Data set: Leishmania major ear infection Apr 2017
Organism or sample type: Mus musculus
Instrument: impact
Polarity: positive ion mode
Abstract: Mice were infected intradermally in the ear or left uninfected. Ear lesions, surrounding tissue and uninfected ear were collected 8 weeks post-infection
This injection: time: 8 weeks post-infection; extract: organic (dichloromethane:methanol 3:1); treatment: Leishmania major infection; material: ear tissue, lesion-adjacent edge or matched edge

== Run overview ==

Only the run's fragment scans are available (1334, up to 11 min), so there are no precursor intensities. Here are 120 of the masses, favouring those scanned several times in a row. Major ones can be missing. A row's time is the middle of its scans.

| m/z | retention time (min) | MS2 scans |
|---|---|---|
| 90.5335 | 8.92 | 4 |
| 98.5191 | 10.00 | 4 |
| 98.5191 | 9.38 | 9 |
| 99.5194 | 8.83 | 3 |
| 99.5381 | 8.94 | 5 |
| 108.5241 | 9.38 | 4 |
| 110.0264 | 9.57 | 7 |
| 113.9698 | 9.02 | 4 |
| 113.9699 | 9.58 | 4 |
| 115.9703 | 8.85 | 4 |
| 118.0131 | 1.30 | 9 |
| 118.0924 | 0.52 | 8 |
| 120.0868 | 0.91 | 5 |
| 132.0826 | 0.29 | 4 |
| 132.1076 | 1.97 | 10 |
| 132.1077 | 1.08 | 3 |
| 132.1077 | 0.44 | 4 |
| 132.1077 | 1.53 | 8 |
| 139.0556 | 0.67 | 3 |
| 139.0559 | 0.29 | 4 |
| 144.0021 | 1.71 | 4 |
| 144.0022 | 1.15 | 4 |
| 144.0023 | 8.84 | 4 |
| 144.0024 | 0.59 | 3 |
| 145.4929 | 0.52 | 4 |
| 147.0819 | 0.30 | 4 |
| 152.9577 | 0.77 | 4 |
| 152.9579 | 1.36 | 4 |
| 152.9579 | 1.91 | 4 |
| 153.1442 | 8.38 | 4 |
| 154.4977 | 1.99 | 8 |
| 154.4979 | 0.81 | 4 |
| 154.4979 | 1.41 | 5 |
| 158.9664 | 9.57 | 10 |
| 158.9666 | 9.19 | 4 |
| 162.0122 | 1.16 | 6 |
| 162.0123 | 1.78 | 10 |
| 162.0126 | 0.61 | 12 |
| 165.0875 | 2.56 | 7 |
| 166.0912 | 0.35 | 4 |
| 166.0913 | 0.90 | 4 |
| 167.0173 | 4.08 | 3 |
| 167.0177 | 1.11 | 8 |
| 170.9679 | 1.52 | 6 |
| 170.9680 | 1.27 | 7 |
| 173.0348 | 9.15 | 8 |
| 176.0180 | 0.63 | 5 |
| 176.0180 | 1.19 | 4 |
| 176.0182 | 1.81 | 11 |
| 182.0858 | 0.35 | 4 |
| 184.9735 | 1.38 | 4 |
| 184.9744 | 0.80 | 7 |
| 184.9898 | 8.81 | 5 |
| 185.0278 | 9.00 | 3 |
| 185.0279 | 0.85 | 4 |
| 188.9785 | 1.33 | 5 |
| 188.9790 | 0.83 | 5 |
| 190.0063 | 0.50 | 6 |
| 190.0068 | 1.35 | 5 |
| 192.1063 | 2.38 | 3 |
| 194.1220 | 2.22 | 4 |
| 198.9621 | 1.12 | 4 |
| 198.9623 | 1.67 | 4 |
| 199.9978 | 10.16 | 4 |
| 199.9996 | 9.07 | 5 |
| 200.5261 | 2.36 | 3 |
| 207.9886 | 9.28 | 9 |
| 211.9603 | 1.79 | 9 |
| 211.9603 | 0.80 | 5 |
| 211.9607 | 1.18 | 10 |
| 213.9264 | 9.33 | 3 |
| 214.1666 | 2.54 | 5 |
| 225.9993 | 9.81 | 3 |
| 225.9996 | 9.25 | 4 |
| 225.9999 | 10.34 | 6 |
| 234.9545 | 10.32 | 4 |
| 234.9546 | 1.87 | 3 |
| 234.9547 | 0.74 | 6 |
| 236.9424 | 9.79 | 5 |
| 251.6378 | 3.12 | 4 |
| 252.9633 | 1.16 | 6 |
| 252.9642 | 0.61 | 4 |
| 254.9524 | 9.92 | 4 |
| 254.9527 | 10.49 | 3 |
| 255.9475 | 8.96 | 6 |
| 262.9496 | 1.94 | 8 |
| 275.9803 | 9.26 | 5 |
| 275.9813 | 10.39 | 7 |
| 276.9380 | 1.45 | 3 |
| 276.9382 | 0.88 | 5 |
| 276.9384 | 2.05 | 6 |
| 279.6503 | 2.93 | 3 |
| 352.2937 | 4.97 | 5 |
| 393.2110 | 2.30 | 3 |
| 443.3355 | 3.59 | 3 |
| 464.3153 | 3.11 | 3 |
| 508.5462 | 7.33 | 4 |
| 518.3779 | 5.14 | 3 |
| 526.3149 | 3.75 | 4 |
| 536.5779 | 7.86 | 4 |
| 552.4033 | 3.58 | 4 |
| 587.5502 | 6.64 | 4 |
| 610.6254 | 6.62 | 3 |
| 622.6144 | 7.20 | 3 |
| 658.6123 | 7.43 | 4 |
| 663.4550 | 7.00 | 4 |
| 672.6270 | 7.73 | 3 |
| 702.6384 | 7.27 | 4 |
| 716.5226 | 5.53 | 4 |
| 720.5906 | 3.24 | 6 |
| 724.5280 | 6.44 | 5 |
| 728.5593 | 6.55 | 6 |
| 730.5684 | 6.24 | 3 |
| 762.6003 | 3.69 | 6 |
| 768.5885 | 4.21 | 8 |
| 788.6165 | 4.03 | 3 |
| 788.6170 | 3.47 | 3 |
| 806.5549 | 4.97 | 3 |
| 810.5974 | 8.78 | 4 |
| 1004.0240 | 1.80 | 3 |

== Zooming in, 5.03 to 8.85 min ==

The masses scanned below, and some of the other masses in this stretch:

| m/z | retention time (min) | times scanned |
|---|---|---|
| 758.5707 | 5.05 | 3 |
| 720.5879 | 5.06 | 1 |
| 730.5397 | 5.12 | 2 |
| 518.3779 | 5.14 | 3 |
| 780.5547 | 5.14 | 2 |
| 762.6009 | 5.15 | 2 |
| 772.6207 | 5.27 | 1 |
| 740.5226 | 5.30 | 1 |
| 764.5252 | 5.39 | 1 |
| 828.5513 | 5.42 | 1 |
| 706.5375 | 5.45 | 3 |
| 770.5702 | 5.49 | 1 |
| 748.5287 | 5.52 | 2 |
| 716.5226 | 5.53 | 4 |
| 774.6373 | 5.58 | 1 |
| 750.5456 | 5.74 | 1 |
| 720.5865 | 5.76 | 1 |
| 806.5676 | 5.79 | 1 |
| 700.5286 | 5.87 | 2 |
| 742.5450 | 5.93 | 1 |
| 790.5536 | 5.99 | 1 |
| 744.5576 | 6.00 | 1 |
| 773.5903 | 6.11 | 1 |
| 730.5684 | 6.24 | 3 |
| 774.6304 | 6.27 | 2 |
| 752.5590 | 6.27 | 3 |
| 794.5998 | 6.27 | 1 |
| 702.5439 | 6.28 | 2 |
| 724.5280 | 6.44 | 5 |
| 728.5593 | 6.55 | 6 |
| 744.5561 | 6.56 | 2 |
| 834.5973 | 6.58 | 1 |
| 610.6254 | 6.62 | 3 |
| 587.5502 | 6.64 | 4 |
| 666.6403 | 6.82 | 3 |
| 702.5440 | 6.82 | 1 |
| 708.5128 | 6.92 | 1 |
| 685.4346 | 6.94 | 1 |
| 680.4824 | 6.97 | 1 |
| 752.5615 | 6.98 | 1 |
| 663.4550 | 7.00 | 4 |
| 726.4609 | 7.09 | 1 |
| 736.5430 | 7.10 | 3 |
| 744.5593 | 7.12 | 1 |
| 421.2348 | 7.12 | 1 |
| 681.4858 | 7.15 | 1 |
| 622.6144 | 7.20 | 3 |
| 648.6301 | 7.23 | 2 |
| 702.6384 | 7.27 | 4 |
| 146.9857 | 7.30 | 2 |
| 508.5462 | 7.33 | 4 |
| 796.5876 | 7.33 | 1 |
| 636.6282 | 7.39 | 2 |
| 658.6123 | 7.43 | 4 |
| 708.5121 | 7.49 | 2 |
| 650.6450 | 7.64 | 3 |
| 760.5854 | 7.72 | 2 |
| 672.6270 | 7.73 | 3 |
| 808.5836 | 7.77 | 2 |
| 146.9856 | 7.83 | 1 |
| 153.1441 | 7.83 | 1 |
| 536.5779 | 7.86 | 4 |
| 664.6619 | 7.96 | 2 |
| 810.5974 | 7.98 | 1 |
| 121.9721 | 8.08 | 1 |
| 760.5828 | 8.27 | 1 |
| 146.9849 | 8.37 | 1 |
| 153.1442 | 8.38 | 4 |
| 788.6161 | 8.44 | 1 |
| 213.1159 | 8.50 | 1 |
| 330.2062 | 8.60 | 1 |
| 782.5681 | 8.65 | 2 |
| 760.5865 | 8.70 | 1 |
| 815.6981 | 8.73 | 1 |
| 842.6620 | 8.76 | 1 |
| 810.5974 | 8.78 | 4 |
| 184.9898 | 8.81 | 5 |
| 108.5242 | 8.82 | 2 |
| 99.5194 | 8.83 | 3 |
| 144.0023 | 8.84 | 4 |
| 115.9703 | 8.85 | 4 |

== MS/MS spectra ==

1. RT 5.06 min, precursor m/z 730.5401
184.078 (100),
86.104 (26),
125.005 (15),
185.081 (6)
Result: Ion formula C40H77NO8P+; adduct and structure open.
Peaks:
- 184.078: C12H10NO+

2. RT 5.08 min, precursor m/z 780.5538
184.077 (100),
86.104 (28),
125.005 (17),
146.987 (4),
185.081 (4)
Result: Ion formula C42H80NNaO8P+; adduct and structure open. Another ion of the same compound would help confirm this.
Peaks:
- 184.077: C12H10NO+

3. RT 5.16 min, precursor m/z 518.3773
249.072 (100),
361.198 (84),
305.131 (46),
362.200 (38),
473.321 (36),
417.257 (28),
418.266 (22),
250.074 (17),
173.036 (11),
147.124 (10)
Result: Neutral losses: C2H7N to 473.321.

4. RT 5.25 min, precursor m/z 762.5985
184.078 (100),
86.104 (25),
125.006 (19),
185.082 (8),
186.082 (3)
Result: C42H85NO8P+; most likely C42H84NO8P as [M+H]+. No structure assigned.
Peaks:
- 184.078: C12H10NO+

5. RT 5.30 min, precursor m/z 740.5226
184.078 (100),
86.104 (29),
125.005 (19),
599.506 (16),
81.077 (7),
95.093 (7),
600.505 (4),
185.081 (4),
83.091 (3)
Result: Ion formula C41H75NO8P+; adduct and structure open.
Peaks:
- 184.078: C12H10NO+
- 599.506: C39H67O4+
- 600.505: C38H66NO4+

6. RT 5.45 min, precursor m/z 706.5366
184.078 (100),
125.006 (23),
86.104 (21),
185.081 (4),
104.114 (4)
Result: C38H77NO8P+; most likely C38H76NO8P as [M+H]+. No structure assigned.
Peaks:
- 184.078: C12H10NO+

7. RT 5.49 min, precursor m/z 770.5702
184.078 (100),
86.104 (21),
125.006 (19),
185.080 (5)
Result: C43H81NO8P+; most likely C43H80NO8P as [M+H]+. No structure assigned.
Peaks:
- 184.078: C12H10NO+

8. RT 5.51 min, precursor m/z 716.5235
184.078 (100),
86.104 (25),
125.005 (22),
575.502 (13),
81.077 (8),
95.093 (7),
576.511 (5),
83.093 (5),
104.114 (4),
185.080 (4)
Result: Ion formula C39H75NO8P+; adduct and structure open.
Peaks:
- 184.078: C12H10NO+
- 576.511: C33H71NO4P+

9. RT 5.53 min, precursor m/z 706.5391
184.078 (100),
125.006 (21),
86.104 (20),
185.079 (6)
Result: C38H77NO8P+; most likely C38H76NO8P as [M+H]+. No structure assigned. Class: Glycerophospholipids.
Peaks:
- 184.078: C12H10NO+

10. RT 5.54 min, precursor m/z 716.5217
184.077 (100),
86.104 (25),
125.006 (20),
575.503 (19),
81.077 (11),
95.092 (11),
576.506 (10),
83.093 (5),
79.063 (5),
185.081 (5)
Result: Ion formula C39H75NO8P+; adduct and structure open.
Peaks:
- 184.077: C12H10NO+
- 575.503: C37H67O4+

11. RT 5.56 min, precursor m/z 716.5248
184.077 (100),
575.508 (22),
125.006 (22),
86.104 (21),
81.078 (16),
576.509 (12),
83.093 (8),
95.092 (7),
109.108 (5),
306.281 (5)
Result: Ion formula C39H75NO8P+; adduct and structure open.
Peaks:
- 184.077: C12H10NO+
- 306.281: C20H36NO+
- 575.508: C37H67O4+

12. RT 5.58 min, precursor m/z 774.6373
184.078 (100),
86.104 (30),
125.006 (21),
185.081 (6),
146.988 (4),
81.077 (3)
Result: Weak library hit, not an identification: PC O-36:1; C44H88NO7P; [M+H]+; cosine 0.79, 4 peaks.

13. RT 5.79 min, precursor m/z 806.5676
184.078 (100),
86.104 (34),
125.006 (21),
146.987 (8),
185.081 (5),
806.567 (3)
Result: C46H81NO8P+; most likely C46H80NO8P as [M+H]+. No structure assigned.
Peaks:
- 184.078: C12H10NO+
- 806.567: C46H81NO8P+ (precursor)

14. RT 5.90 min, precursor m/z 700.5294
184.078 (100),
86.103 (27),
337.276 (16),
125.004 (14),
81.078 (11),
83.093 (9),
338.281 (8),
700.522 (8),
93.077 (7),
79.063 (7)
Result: Ion formula C39H75NO7P+; adduct and structure open.
Peaks:
- 184.078: C12H10NO+
- 337.276: C21H37O3+
- 338.281: C17H41NO3P+

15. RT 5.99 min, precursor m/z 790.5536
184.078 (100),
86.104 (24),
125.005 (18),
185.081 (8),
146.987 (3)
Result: A weak lead: PC 34:2;O2, C42H80NO10P, [M+H]+. A better scan would help confirm this.
Peaks:
- 184.078: C12H10NO+

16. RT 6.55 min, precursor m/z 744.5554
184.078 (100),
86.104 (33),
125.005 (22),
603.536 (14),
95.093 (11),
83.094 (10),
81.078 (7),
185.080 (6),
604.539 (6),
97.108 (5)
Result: Ion formula C41H79NO8P+; adduct and structure open.
Peaks:
- 184.078: C12H10NO+
- 603.536: C39H71O4+

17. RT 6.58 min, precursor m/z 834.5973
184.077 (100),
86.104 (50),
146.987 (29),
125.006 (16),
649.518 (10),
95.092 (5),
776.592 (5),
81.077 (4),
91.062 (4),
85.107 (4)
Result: C48H85NO8P+; most likely C48H84NO8P as [M+H]+. No structure assigned.
Peaks:
- 184.077: C12H10NO+

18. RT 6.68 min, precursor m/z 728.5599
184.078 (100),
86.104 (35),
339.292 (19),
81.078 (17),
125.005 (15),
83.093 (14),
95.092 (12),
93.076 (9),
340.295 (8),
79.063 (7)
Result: C41H79NO7P+; most likely C41H78NO7P as [M+H]+. No structure assigned.
Peaks:
- 184.078: C12H10NO+
- 339.292: C21H39O3+

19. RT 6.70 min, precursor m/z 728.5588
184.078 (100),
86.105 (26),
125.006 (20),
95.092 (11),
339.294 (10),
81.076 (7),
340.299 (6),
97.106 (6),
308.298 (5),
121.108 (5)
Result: Tentative composition C41H79NO7P+.
Peaks:
- 184.078: C12H10NO+
- 308.298: C20H38NO+

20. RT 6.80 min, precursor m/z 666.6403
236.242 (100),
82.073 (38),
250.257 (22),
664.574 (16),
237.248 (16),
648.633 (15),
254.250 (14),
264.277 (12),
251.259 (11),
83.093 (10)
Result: Ion formula C42H84NO4+; adduct and structure open. Much of the strong signal is not assigned to this ion.

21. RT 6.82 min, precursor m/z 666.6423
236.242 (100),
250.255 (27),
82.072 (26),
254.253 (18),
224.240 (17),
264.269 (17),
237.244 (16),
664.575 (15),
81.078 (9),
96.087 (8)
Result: Ion formula C42H84NO4+; adduct and structure open. Much of the strong signal is not assigned to this ion.

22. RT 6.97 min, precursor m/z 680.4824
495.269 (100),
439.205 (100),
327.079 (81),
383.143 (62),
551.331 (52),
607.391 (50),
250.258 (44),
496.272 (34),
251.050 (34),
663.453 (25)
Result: [M+NH4]+ of C42H63O4P; best candidate, uncertain: Tris(2,4-di-tert-butylphenyl)phosphate, CC(C)(C)c1ccc(OP(=O)(Oc2ccc(C(C)(C)C)cc2C(C)(C)C)Oc2ccc(C(C)(C)C)cc2C(C)(C)C)c(C(C)(C)C)c1.
Possible structures for C42H63O4P [M+NH4]+ (probability):
- Tris(2,4-di-tert-butylphenyl)phosphate, CC(C)(C)c1ccc(OP(=O)(Oc2ccc(C(C)(C)C)cc2C(C)(C)C)Oc2ccc(C(C)(C)C)cc2C(C)(C)C)c(C(C)(C)C)c1 (0.70)
- none of these (0.30)
Peaks:
- 383.143: C22H24O4P+
- 439.205: C26H32O4P+
- 495.269: C30H40O4P+
- 551.331: C34H48O4P+
- 607.391: C38H56O4P+ loss of C4H11N
- 663.453: C42H64O4P+ loss of NH3

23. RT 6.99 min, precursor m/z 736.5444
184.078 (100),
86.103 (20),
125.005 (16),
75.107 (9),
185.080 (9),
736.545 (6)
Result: Tentative composition C39H79NO9P+. A better scan would help confirm this. Much of the strong signal is not assigned to this ion.

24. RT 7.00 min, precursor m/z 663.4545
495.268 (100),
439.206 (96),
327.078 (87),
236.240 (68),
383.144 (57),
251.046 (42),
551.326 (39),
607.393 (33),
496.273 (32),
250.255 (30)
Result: Elutes with scan 22, and together they fit one molecule, C42H63O4P, as [M+NH4]+ there and [M+H]+ here. That would make the ion C42H64O4P+.
Possible structures for C42H63O4P [M+H]+ (probability):
- Tris(2,4-di-tert-butylphenyl)phosphate, CC(C)(C)c1ccc(OP(=O)(Oc2ccc(C(C)(C)C)cc2C(C)(C)C)Oc2ccc(C(C)(C)C)cc2C(C)(C)C)c(C(C)(C)C)c1 (0.21)
- tris(2,5-ditert-butylphenyl) phosphate, CC(C)(C)c1ccc(C(C)(C)C)c(OP(=O)(Oc2cc(C(C)(C)C)ccc2C(C)(C)C)Oc2cc(C(C)(C)C)ccc2C(C)(C)C)c1 (0.03)
- none of these (0.76)
Peaks:
- 251.046: C12H12O4P+
- 327.078: C18H16O4P+
- 383.144: C22H24O4P+
- 439.206: C26H32O4P+
- 495.268: C30H40O4P+
- 551.326: C34H48O4P+
- 607.393: C38H56O4P+ loss of C4H8

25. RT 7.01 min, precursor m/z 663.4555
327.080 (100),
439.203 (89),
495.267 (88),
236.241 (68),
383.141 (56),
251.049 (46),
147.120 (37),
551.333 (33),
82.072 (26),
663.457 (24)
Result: Elutes with scan 22, and together they fit one molecule, C42H63O4P, as [M+NH4]+ there and [M+H]+ here. That would make the ion C42H64O4P+.
Possible structures for C42H63O4P [M+H]+ (probability):
- Tris(2,4-di-tert-butylphenyl)phosphate, CC(C)(C)c1ccc(OP(=O)(Oc2ccc(C(C)(C)C)cc2C(C)(C)C)Oc2ccc(C(C)(C)C)cc2C(C)(C)C)c(C(C)(C)C)c1 (0.19)
- tris(2,6-ditert-butylphenyl) phosphate, CC(C)(C)c1cccc(C(C)(C)C)c1OP(=O)(Oc1c(C(C)(C)C)cccc1C(C)(C)C)Oc1c(C(C)(C)C)cccc1C(C)(C)C (0.04)
- tris[4-(2-methylheptan-2-yl)phenyl] phosphate, CCCCCC(C)(C)c1ccc(OP(=O)(Oc2ccc(C(C)(C)CCCCC)cc2)Oc2ccc(C(C)(C)CCCCC)cc2)cc1 (0.04)
- tris(2,5-ditert-butylphenyl) phosphate, CC(C)(C)c1ccc(C(C)(C)C)c(OP(=O)(Oc2cc(C(C)(C)C)ccc2C(C)(C)C)Oc2cc(C(C)(C)C)ccc2C(C)(C)C)c1 (0.03)
- none of these (0.70)
Peaks:
- 383.141: C22H24O4P+
- 439.203: C26H32O4P+
- 495.267: C30H40O4P+
- 551.333: C34H48O4P+
- 663.457: C42H64O4P+ (precursor)

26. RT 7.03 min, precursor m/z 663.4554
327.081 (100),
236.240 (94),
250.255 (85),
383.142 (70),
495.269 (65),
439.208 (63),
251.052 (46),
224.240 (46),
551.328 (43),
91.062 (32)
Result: Comes out with scan 22, and the two masses fit one molecule, C42H63O4P, as [M+NH4]+ there and [M+H]+ here. That would make the ion C42H64O4P+.

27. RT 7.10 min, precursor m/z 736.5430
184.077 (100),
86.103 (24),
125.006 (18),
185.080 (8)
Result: Tentative composition C39H79NO9P+. A better scan would help confirm this.
Peaks:
- 184.077: C12H10NO+

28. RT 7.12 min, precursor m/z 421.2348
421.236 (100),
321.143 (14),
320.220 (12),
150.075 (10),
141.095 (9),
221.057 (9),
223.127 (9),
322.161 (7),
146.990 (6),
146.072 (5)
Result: [M+Na]+ of C18H39O7P; best candidate, uncertain: Tri(butoxyethyl)phosphate, CCCCOCCOP(=O)(OCCOCCCC)OCCOCCCC.

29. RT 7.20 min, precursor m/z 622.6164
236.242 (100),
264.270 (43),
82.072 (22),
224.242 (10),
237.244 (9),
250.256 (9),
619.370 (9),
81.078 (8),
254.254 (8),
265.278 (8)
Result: Level 3: Cer 18:1;O2/22:0 | C40H79NO3 | [M+H]+.
Peaks:
- 250.256: C17H32N+
- 264.270: C18H34N+

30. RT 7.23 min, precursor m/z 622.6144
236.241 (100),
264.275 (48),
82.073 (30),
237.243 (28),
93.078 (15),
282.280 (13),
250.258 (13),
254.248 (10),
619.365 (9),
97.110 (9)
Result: Tentative composition C40H80NO3+. Much of the strong signal is not assigned to this ion.

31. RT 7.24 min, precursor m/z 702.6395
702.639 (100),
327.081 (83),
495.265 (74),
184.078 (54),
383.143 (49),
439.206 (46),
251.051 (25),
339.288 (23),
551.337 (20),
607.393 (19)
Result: Not annotated.

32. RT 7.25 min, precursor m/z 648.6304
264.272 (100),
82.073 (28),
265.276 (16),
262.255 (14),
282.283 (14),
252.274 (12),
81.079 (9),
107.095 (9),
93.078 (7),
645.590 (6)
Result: The fragments point to ceramide: Cer 18:1;O2/24:1, C42H81NO3, [M+H]+. Double-bond positions are not determined.
Peaks:
- 262.255: C18H32N+
- 264.272: C18H34N+

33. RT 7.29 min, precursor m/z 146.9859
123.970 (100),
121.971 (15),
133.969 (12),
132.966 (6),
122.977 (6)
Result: Likely inorganic or metal-containing ion.

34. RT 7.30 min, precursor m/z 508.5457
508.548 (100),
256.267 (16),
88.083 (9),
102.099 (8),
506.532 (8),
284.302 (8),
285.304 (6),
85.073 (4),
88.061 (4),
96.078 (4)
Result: Tentative composition C34H70NO+.

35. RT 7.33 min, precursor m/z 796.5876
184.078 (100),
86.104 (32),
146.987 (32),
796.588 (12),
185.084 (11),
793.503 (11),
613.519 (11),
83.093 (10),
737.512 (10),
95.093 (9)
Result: Ion formula C45H83NO8P+; adduct and structure open. Much of the strong signal is not assigned to this ion.

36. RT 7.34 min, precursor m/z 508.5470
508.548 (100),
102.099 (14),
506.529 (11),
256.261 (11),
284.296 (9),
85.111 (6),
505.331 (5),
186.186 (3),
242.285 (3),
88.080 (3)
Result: Tentative composition C34H70NO+. A better scan would help confirm this.

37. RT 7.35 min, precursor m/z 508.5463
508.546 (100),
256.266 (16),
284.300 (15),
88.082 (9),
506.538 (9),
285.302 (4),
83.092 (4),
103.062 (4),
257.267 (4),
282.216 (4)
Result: Tentative composition C34H70NO+.

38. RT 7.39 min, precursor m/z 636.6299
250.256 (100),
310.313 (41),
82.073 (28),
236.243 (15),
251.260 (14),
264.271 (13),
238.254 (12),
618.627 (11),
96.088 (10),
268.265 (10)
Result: Likely the lipid Cer 41:1;O2 (C41H81NO3, [M+H]+). A better scan would help confirm this.
Peaks:
- 238.254: C16H32N+
- 250.256: C17H32N+
- 264.271: C18H34N+
- 268.265: C17H34NO+
- 310.313: C20H40NO+
- 618.627: C41H80NO2+ loss of H2O

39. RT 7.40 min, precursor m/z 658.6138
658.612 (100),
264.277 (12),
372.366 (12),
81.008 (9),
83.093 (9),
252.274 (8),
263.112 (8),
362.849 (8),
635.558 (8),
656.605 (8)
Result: Comes out with scan 38, and together they fit one molecule, C41H81NO3, as [M+H]+ there and [M+Na]+ here. Going by this scan only: Tentative composition C43H80NO3+. A better scan would help confirm this.

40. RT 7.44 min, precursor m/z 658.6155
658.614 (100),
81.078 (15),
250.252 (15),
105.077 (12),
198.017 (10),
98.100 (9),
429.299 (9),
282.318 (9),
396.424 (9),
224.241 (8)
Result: Elutes with scan 38, and the two masses fit one molecule, C41H81NO3, as [M+H]+ there and [M+Na]+ here. Without that clue: Tentative composition C43H80NO3+. A better scan would help confirm this.

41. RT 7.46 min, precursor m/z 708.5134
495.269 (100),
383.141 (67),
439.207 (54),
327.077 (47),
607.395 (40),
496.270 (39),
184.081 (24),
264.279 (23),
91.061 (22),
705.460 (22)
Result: No confident match or formula.

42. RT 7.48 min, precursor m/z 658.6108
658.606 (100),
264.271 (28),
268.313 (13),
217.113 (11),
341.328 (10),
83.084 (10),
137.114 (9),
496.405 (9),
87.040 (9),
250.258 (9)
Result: Appears at about the same time as scan 38, and together they fit one molecule, C41H81NO3, as [M+H]+ there and [M+Na]+ here. Going by this scan only: Tentative formulas, best first: C43H80NO3+, score 0.39.

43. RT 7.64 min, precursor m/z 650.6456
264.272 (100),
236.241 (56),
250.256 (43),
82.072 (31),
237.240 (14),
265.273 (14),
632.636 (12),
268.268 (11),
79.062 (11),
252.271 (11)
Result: Lipid: Cer 42:1;O2 (C42H83NO3, [M+H]+). Only the total of carbons and double bonds is known.
Peaks:
- 250.256: C17H32N+
- 252.271: C17H34N+
- 264.272: C18H34N+
- 632.636: C42H82NO2+ loss of H2O

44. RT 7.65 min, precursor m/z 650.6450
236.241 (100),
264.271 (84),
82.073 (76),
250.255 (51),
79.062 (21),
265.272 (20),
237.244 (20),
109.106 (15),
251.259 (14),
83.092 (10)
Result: Ion formula C42H84NO3+; adduct and structure open. A better scan would help confirm this. Much of the strong signal is not assigned to this ion.

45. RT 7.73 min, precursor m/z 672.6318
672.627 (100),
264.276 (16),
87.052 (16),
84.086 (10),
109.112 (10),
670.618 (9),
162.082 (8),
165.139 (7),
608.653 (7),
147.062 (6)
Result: Tentative composition C42H83NNaO3+. Another ion of the same compound would help confirm this.

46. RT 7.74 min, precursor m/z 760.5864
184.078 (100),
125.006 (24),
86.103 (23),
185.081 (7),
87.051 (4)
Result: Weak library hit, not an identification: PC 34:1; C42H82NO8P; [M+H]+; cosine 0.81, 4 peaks.

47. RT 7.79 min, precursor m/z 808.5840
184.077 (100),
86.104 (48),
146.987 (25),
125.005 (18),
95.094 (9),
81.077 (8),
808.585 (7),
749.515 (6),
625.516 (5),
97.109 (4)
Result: Likely the lipid PC 38:5 (C46H82NO8P, [M+H]+).
Peaks:
- 184.077: C12H10NO+
- 749.515: C43H74O8P+ loss of C3H9N
- 808.585: C46H83NO8P+ (precursor)

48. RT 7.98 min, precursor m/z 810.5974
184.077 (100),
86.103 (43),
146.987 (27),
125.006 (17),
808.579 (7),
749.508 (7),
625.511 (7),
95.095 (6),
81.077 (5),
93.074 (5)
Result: Likely the lipid PC 38:4 (C46H84NO8P, [M+H]+).
Peaks:
- 184.077: C12H10NO+

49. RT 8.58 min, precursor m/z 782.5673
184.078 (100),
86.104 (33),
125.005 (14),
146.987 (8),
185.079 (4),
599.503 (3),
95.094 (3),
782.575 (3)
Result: C44H81NO8P+; most likely C44H80NO8P as [M+H]+. No structure assigned.
Peaks:
- 184.078: C12H10NO+
- 782.575: C44H81NO8P+ (precursor)

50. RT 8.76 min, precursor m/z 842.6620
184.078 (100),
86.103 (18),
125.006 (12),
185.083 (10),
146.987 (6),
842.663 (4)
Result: C48H93NO8P+; most likely C48H92NO8P as [M+H]+. No structure assigned.
Peaks:
- 184.078: C12H10NO+
- 842.663: C48H93NO8P+ (precursor)

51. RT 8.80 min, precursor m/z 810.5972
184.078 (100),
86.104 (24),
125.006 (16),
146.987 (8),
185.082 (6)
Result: C46H85NO8P+; most likely C46H84NO8P as [M+H]+. No structure assigned.
Peaks:
- 184.078: C12H10NO+

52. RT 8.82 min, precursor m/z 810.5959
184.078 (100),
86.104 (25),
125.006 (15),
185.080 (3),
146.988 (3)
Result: C46H85NO8P+; most likely C46H84NO8P as [M+H]+. No structure assigned.
Peaks:
- 184.078: C12H10NO+

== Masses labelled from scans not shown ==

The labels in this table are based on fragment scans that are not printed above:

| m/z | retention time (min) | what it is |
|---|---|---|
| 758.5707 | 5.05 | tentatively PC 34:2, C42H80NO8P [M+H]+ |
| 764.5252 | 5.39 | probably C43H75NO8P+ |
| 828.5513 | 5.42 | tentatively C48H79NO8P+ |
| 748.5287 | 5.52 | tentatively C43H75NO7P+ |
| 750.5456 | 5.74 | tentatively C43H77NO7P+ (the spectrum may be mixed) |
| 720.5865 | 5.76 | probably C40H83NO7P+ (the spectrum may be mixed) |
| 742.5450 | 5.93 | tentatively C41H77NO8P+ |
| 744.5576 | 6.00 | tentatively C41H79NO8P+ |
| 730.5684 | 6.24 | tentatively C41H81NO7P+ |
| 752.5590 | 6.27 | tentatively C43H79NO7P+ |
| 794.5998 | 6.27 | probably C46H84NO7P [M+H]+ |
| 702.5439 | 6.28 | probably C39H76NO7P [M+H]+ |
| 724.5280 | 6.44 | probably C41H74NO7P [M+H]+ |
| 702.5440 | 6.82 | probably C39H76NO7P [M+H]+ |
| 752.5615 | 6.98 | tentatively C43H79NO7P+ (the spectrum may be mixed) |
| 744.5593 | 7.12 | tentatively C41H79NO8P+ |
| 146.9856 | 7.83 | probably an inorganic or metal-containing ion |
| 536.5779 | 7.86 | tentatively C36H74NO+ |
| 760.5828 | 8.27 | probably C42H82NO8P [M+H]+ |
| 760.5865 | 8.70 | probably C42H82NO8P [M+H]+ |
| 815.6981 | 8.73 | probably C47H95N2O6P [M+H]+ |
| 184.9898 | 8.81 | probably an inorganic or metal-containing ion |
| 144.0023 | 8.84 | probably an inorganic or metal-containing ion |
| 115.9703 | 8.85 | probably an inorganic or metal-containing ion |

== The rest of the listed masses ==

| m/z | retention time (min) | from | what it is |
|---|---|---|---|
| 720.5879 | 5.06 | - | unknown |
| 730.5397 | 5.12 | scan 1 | C40H77NO8P+ |
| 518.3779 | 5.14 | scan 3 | unknown |
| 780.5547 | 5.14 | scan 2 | probably C42H80NNaO8P+ |
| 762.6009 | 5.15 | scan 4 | probably C42H84NO8P [M+H]+ |
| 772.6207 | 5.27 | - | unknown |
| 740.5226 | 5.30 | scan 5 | C41H75NO8P+ |
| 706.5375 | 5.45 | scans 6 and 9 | probably C38H76NO8P [M+H]+ |
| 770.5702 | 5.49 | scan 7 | probably C43H80NO8P [M+H]+ |
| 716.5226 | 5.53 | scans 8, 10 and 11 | C39H75NO8P+ |
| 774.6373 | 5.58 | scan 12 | unknown |
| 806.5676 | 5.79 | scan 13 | probably C46H80NO8P [M+H]+ |
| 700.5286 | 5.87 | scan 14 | C39H75NO7P+ |
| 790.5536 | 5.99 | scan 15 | tentatively PC 34:2;O2, C42H80NO10P [M+H]+ |
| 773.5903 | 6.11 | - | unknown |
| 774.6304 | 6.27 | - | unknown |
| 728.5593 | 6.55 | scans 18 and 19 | probably C41H78NO7P [M+H]+ |
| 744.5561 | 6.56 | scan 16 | C41H79NO8P+ |
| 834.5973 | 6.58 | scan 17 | probably C48H84NO8P [M+H]+ |
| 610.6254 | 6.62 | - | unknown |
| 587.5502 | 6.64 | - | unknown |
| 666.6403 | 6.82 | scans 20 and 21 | probably C42H84NO4+ (the spectrum may be mixed) |
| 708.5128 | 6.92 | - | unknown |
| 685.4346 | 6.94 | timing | probably [M+Na]+ of the molecule that gives 680.4824 (tentatively Tris(2,4-di-tert-butylphenyl)phosphate), usually a lab contaminant |
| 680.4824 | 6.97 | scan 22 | tentatively Tris(2,4-di-tert-butylphenyl)phosphate, C42H63O4P [M+NH4]+, usually a lab contaminant |
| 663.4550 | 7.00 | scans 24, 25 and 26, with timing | probably [M+H]+ of the molecule that gives 680.4824 (tentatively Tris(2,4-di-tert-butylphenyl)phosphate), usually a lab contaminant |
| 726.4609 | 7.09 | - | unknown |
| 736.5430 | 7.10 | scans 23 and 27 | tentatively C39H79NO9P+ (the spectrum may be mixed) |
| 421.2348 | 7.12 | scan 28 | tentatively Tri(butoxyethyl)phosphate, C18H39O7P [M+Na]+, usually a lab contaminant |
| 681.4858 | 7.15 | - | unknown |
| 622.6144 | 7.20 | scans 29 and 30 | Cer 18:1;O2/22:0, C40H79NO3 [M+H]+ |
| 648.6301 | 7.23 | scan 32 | Cer 18:1;O2/24:1, C42H81NO3 [M+H]+ |
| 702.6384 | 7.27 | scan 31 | unknown |
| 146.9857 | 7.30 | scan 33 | probably an inorganic or metal-containing ion |
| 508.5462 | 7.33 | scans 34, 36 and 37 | tentatively C34H70NO+ |
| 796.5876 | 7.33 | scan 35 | probably C45H83NO8P+ (the spectrum may be mixed) |
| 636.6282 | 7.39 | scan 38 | likely Cer 41:1;O2, C41H81NO3 [M+H]+ |
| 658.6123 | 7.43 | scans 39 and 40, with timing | tentatively C43H80NO3+, though it may just be [M+Na]+ of the molecule that gives 636.6282 (likely Cer 41:1;O2) |
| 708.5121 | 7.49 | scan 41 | unknown |
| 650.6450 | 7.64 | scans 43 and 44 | Cer 42:1;O2, C42H83NO3 [M+H]+ |
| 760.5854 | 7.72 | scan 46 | unknown |
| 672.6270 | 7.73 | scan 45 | tentatively C42H83NNaO3+ |
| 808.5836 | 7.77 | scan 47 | likely PC 38:5, C46H82NO8P [M+H]+ |
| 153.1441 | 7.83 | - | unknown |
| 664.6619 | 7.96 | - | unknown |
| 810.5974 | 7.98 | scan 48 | likely PC 38:4, C46H84NO8P [M+H]+ |
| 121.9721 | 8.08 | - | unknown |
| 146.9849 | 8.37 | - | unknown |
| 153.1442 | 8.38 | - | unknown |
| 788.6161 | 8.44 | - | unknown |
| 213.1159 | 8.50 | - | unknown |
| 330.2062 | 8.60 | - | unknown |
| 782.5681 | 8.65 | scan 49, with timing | probably C44H80NO8P [M+H]+, though it may just be [M+Na]+ of the molecule that gives 760.5865 (C42H82NO8P) |
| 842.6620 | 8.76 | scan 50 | probably C48H92NO8P [M+H]+ |
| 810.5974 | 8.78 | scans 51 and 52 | probably C46H84NO8P [M+H]+ |
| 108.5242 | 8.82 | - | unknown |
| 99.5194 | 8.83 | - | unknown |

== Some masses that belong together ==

- At 6.97 min, 3 masses probably come from one molecule, tentatively Tris(2,4-di-tert-butylphenyl)phosphate (C42H63O4P), usually a lab contaminant: 680.4824 [M+NH4]+, 663.4550 [M+H]+ and 685.4346 [M+Na]+.